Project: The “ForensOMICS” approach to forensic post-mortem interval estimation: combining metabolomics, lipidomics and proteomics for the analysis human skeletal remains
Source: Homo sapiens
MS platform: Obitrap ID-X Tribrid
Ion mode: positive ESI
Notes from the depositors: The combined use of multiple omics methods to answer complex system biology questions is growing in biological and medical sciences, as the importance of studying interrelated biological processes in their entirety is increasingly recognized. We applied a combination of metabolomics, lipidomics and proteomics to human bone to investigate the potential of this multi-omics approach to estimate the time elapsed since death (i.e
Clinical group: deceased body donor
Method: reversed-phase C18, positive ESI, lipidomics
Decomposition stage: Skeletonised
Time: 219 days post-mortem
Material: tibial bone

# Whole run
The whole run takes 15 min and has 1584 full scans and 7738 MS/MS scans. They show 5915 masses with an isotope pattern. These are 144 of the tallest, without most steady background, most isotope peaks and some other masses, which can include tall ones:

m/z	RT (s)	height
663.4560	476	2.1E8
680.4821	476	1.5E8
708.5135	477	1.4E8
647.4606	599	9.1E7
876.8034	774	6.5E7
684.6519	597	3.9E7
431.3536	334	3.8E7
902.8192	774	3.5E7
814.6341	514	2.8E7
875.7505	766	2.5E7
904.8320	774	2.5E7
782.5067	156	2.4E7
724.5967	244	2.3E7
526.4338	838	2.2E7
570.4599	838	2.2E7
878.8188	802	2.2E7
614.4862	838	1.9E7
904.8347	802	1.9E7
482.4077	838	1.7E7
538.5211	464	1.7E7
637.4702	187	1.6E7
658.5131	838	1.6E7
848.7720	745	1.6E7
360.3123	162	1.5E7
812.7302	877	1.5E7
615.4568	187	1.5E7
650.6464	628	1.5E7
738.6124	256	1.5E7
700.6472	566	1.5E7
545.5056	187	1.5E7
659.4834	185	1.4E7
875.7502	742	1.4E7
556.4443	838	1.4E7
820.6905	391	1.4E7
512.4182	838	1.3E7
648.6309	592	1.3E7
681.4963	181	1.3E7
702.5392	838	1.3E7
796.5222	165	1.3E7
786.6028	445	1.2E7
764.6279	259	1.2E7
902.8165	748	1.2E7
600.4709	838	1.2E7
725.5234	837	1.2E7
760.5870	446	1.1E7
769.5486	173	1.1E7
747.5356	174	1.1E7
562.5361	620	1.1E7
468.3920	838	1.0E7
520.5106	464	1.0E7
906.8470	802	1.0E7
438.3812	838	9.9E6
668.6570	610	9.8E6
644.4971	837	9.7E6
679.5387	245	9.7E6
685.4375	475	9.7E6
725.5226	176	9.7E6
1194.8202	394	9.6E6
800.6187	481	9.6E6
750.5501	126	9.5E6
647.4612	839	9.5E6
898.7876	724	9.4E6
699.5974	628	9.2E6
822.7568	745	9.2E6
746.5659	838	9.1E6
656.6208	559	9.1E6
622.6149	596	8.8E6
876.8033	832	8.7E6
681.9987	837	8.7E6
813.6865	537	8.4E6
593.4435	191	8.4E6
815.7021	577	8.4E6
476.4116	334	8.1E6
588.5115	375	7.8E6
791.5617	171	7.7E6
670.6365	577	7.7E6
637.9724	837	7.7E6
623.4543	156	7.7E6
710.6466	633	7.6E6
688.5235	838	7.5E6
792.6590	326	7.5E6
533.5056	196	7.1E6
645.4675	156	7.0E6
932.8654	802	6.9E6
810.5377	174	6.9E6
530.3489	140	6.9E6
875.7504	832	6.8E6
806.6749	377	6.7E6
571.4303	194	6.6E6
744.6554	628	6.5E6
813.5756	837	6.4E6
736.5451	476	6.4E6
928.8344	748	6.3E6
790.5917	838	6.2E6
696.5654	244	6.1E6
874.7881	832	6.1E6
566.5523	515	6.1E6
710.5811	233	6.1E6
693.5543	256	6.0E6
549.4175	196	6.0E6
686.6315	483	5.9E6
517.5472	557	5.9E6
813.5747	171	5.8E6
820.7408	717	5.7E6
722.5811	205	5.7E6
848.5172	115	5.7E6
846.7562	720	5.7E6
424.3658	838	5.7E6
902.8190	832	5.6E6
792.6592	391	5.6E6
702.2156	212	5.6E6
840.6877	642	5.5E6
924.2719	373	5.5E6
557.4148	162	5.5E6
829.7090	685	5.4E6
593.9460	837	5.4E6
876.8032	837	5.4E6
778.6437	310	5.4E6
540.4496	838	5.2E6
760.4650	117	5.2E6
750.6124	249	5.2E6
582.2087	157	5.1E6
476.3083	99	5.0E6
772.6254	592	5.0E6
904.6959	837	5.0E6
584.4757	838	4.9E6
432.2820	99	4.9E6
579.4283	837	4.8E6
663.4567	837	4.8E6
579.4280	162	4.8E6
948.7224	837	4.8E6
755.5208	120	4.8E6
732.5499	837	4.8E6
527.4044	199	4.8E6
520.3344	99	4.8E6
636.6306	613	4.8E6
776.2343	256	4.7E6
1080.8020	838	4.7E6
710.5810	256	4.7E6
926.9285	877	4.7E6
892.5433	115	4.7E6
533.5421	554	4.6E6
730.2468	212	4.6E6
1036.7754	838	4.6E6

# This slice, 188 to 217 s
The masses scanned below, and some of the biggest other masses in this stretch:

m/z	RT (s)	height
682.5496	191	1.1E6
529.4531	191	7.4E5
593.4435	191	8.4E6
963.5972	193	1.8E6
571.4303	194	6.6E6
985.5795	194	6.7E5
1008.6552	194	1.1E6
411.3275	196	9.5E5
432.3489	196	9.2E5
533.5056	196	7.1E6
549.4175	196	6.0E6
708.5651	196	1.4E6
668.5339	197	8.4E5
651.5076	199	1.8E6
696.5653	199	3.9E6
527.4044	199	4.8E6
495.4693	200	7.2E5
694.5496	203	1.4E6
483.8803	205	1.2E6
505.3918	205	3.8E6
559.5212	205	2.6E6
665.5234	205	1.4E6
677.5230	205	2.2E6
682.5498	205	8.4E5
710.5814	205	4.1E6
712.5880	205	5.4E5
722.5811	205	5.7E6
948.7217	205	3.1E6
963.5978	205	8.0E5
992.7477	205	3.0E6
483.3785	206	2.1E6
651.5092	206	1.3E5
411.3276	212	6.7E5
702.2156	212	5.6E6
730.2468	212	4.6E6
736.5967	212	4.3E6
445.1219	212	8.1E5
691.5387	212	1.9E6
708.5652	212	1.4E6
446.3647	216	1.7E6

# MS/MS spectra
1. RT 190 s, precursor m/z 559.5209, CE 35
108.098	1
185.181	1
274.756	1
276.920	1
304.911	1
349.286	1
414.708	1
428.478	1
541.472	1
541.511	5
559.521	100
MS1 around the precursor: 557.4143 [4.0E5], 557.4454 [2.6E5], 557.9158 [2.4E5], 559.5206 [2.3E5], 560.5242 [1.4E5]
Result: Best ion formula, uncertain: C36H67N2O2+.
Peak formulas, by exact mass: 349.286 = C21H37N2O2+; 541.511 = C36H65N2O+ loss of H2O; 559.521 = C36H67N2O2+ (precursor)
Structure candidates for C36H66N2O2 [M+H]+, most likely first: CC(C)(C)C1CC(C=NC2CCCCC2N=CC2CC(C(C)(C)C)CC(C(C)(C)C)C2O)C(O)C(C(C)(C)C)C1 (0.11); something else (0.89)

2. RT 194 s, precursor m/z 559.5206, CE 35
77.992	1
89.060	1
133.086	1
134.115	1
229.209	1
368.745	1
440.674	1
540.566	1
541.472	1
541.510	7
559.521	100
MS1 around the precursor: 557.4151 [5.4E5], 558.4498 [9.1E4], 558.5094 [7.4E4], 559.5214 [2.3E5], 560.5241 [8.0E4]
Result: Best ion formula, uncertain: C36H67N2O2+. This scan alone may not settle the call.
Peak formulas, by exact mass: 541.510 = C36H65N2O+ loss of H2O; 559.521 = C36H67N2O2+ (precursor)

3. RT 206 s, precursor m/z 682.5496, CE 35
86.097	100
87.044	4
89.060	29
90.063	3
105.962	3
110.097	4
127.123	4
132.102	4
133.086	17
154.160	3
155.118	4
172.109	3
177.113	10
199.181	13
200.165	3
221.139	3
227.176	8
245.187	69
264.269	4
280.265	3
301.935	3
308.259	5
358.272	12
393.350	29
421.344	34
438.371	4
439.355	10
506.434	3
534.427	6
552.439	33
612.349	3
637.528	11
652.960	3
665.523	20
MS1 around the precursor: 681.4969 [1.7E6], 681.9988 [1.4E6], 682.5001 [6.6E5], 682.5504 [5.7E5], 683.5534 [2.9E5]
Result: Ion C37H72N5O6+, likely [M+NH4]+ of C37H68N4O6; structure open.
Peak formulas, by exact mass: 86.097 = C5H12N+; 87.044 = C4H7O2+; 155.118 = C8H15N2O+; 199.181 = C11H23N2O+; 227.176 = C12H23N2O2+; 245.187 = C12H25N2O3+; 264.269 = C18H34N+; 308.259 = C19H34NO2+; 421.344 = C25H45N2O3+; 534.427 = C31H56N3O4+ loss of C6H16N2O2; 552.439 = C31H58N3O5+ loss of C6H14N2O; 637.528 = C36H69N4O5+ loss of CH3NO; 665.523 = C37H69N4O6+ loss of NH3

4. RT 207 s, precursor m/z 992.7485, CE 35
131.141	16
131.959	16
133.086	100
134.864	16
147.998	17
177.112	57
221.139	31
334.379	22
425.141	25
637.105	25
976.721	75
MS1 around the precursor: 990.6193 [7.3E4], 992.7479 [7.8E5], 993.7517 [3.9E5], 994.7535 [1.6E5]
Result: Composition C50H106NO17+; not identified further. This scan alone may not settle the call.

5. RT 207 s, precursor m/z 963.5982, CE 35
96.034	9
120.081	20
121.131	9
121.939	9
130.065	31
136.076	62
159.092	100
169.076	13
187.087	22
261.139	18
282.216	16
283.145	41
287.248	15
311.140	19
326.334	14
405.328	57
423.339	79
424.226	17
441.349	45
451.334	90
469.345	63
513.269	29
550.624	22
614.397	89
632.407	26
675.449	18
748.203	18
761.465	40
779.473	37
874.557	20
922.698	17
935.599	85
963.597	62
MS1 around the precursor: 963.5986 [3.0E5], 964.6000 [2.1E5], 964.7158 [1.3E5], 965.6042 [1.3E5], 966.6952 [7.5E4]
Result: Fragments with one fitting formula: 159.092 C10H11N2+, 136.076 C8H10NO+, 130.065 C9H8N+, 120.081 C8H10N+. Possible markers: 159.092 (tryptophan immonium), 136.076 (tyrosine immonium), 130.065 (indole methylene).

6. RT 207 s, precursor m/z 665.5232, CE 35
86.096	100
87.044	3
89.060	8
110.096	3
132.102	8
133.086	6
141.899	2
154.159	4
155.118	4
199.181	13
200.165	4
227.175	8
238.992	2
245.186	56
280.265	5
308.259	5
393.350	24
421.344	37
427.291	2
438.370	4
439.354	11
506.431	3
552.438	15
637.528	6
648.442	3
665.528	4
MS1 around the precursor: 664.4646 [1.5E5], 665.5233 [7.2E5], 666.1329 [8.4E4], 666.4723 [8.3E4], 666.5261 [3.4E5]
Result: Elutes with scan 3, and the two masses fit one molecule, C37H68N4O6, as [M+NH4]+ there and [M+H]+ here. The ion is then C37H69N4O6+.
Peak formulas, by exact mass: 86.096 = C5H12N+; 132.102 = C6H14NO2+; 199.181 = C11H23N2O+; 200.165 = C11H22NO2+; 227.175 = C12H23N2O2+; 245.186 = C12H25N2O3+; 308.259 = C19H34NO2+; 421.344 = C25H45N2O3+; 439.354 = C25H47N2O4+; 552.438 = C31H58N3O5+ loss of C6H11NO; 637.528 = C36H69N4O5+ loss of CO; 665.528 = C37H69N4O6+ (precursor)

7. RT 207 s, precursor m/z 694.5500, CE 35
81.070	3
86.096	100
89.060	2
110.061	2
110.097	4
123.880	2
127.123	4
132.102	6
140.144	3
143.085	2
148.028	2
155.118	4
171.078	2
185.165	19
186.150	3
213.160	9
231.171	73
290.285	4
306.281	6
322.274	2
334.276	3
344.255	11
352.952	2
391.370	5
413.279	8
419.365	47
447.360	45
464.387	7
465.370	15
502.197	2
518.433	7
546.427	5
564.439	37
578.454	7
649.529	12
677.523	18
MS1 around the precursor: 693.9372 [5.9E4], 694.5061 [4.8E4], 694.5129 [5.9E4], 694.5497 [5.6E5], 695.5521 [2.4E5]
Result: Formula candidates: C41H73N3NaO4+, score 0.11. Precursor loses NH3 to 677.523, CH3NO to 649.529. Fragments with one fitting formula: 132.102 C6H14NO2+, 86.096 C5H12N+. Possible markers: 86.096 (leucine or isoleucine immonium).

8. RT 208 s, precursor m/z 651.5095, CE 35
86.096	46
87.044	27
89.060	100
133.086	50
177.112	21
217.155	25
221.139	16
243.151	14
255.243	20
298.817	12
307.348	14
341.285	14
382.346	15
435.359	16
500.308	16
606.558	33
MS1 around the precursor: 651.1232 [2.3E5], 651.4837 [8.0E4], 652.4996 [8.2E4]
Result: Fragments with one fitting formula: 89.060 C4H9O2+, 87.044 C4H7O2+, 86.096 C5H12N+. Possible markers: 89.060 (polyethylene glycol unit), 86.096 (leucine or isoleucine immonium).

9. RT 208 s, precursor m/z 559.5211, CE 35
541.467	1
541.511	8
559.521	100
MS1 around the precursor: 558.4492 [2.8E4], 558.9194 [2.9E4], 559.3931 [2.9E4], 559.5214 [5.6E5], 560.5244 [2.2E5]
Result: Best ion formula, uncertain: C36H67N2O2+.
Peak formulas, by exact mass: 541.511 = C36H65N2O+ loss of H2O; 559.521 = C36H67N2O2+ (precursor)

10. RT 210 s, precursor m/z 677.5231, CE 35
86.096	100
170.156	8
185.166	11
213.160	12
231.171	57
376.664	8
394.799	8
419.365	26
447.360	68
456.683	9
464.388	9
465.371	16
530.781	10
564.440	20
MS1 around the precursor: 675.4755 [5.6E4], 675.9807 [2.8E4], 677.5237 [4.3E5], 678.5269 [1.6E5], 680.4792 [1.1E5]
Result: Formula candidates: C36H74N2O7P+, score 0.25. Fragments with one fitting formula: 86.096 C5H12N+. Possible markers: 86.096 (leucine or isoleucine immonium).

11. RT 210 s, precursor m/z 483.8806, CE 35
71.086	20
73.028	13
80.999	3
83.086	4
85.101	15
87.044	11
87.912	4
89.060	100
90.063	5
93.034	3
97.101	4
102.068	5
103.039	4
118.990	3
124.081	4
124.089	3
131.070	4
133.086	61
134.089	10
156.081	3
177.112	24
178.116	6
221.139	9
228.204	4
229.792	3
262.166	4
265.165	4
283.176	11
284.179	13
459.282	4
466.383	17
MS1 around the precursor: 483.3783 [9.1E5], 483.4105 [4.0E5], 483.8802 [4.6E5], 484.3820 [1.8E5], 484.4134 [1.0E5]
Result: Fragments with one fitting formula: 89.060 C4H9O2+, 87.044 C4H7O2+, 85.101 C6H13+, 73.028 C3H5O2+, 71.086 C5H11+. Possible markers: 89.060 (polyethylene glycol unit). The spectrum may be mixed.

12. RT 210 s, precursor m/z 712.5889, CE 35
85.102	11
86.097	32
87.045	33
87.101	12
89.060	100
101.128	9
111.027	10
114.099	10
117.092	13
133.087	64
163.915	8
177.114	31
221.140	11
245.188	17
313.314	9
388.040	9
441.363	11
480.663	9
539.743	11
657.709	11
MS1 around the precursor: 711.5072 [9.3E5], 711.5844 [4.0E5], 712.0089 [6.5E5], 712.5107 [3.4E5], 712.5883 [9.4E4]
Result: Fragments with one fitting formula: 87.045 C4H7O2+, 86.097 C5H12N+, 85.102 C6H13+. Possible markers: 86.097 (leucine or isoleucine immonium). The spectrum may be mixed.

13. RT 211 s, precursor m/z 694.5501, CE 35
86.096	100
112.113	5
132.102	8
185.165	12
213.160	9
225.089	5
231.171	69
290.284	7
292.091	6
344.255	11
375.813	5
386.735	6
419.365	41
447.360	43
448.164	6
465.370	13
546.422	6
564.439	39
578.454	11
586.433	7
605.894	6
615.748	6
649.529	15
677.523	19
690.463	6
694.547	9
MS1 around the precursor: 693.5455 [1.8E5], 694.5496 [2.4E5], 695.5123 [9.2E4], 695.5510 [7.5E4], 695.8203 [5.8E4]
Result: Formula candidates: C41H73N3NaO4+, score 0.09. Precursor loses NH3 to 677.523, CH3NO to 649.529. Fragments with one fitting formula: 132.102 C6H14NO2+, 86.096 C5H12N+. Possible markers: 86.096 (leucine or isoleucine immonium).

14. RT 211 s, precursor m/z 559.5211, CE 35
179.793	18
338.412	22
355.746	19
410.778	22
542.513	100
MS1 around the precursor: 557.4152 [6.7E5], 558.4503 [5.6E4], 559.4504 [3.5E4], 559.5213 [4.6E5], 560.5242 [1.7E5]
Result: Reads as inorganic or metal-containing ion.

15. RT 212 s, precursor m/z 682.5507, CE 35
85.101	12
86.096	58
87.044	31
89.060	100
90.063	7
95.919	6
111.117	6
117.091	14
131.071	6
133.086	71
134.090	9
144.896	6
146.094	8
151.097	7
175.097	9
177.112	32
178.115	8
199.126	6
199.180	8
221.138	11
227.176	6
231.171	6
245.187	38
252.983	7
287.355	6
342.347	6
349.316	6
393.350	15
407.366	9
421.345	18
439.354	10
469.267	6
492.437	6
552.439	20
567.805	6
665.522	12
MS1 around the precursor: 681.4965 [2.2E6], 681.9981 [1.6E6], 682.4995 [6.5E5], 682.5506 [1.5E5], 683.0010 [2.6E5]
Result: Ion C37H72N5O6+, likely [M+NH4]+ of C37H68N4O6; structure open. The spectrum may be mixed.
Peak formulas, by exact mass: 85.101 = C6H13+; 86.096 = C5H12N+; 87.044 = C4H7O2+; 111.117 = C8H15+; 117.091 = C6H13O2+; 131.071 = C6H11O3+; 151.097 = C6H15O4+; 175.097 = C8H15O4+; 199.180 = C11H23N2O+; 227.176 = C12H23N2O2+; 231.171 = C11H23N2O3+; 245.187 = C12H25N2O3+; 342.347 = C20H44N3O+; 349.316 = C17H41N4O3+; 439.354 = C25H47N2O4+; 492.437 = C26H58N3O5+ loss of C11H14N2O; 552.439 = C31H58N3O5+ loss of C6H14N2O; 665.522 = C37H69N4O6+ loss of NH3

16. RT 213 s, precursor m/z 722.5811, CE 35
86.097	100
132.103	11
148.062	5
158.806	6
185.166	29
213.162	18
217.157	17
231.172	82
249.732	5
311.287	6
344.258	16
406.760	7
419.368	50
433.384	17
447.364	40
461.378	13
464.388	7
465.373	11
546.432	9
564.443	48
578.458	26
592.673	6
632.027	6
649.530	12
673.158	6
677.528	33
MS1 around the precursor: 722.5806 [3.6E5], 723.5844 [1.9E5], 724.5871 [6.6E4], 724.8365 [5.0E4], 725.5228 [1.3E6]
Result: Fragments with one fitting formula: 148.062 C6H6N5+, 86.097 C5H12N+. Possible markers: 86.097 (leucine or isoleucine immonium).

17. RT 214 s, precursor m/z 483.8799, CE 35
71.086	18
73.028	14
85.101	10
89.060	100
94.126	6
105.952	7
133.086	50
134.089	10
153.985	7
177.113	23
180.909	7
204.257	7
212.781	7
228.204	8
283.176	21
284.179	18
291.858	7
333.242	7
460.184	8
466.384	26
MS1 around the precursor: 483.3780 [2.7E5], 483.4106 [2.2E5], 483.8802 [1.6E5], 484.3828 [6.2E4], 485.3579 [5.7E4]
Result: Fragments with one fitting formula: 89.060 C4H9O2+, 85.101 C6H13+, 73.028 C3H5O2+, 71.086 C5H11+. Possible markers: 89.060 (polyethylene glycol unit). The spectrum may be mixed.

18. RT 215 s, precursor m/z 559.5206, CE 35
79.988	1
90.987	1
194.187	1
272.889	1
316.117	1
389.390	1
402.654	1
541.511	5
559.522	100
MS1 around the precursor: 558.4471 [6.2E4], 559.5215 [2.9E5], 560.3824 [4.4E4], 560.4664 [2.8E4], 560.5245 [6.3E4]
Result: Best ion formula, uncertain: C36H67N2O2+. This scan alone may not settle the call.
Peak formulas, by exact mass: 389.390 = C26H49N2+ loss of C10H18O2; 541.511 = C36H65N2O+ loss of H2O; 559.522 = C36H67N2O2+ (precursor)

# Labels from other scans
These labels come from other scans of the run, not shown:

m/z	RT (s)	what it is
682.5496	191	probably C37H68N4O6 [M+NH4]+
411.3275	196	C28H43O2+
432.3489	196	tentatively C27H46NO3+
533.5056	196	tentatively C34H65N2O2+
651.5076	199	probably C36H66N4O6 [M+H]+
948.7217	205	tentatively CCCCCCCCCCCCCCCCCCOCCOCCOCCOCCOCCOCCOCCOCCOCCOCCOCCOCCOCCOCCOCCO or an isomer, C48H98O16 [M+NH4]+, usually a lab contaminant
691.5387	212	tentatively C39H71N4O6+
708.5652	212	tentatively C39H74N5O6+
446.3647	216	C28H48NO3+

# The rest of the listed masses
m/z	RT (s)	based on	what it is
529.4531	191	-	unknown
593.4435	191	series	probably an ethoxylated polymer, in a series with steps of C2H4O
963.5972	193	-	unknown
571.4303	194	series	probably an ethoxylated polymer, in a series with steps of C2H4O
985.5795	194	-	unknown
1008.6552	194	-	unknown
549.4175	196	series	probably an ethoxylated polymer, in a series with steps of C2H4O
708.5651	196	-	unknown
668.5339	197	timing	probably [M+NH4]+ of the molecule that gives 651.5076 (C36H66N4O6)
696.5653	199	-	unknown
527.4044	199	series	probably an ethoxylated polymer, in a series with steps of C2H4O
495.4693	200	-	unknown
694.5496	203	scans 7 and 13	unknown
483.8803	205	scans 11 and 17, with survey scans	probably an isotope peak of 483.3785
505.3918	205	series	probably an ethoxylated polymer, in a series with steps of C2H4O
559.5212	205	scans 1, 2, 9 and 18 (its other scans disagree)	tentatively C36H67N2O2+
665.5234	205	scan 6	probably C37H68N4O6 [M+H]+
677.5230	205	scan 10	unknown
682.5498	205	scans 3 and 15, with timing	probably [M+NH4]+ of the molecule that gives 665.5234 (C37H68N4O6)
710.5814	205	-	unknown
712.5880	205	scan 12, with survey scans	probably an isotope peak of 710.5814
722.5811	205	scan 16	unknown
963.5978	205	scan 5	unknown
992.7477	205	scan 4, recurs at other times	probably C50H106NO17+ (perhaps background, or a peak's tail)
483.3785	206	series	probably an ethoxylated polymer, in a series with steps of C2H4O
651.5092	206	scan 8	unknown
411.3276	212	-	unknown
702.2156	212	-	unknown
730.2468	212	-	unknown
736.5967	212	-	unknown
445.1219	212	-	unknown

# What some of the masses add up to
- At 199 s, 2 masses probably come from one molecule, C36H66N4O6: 651.5076 [M+H]+ and 668.5339 [M+NH4]+.
- At 205 s, 2 masses probably come from one molecule, C37H68N4O6: 665.5234 [M+H]+ and 682.5498 [M+NH4]+.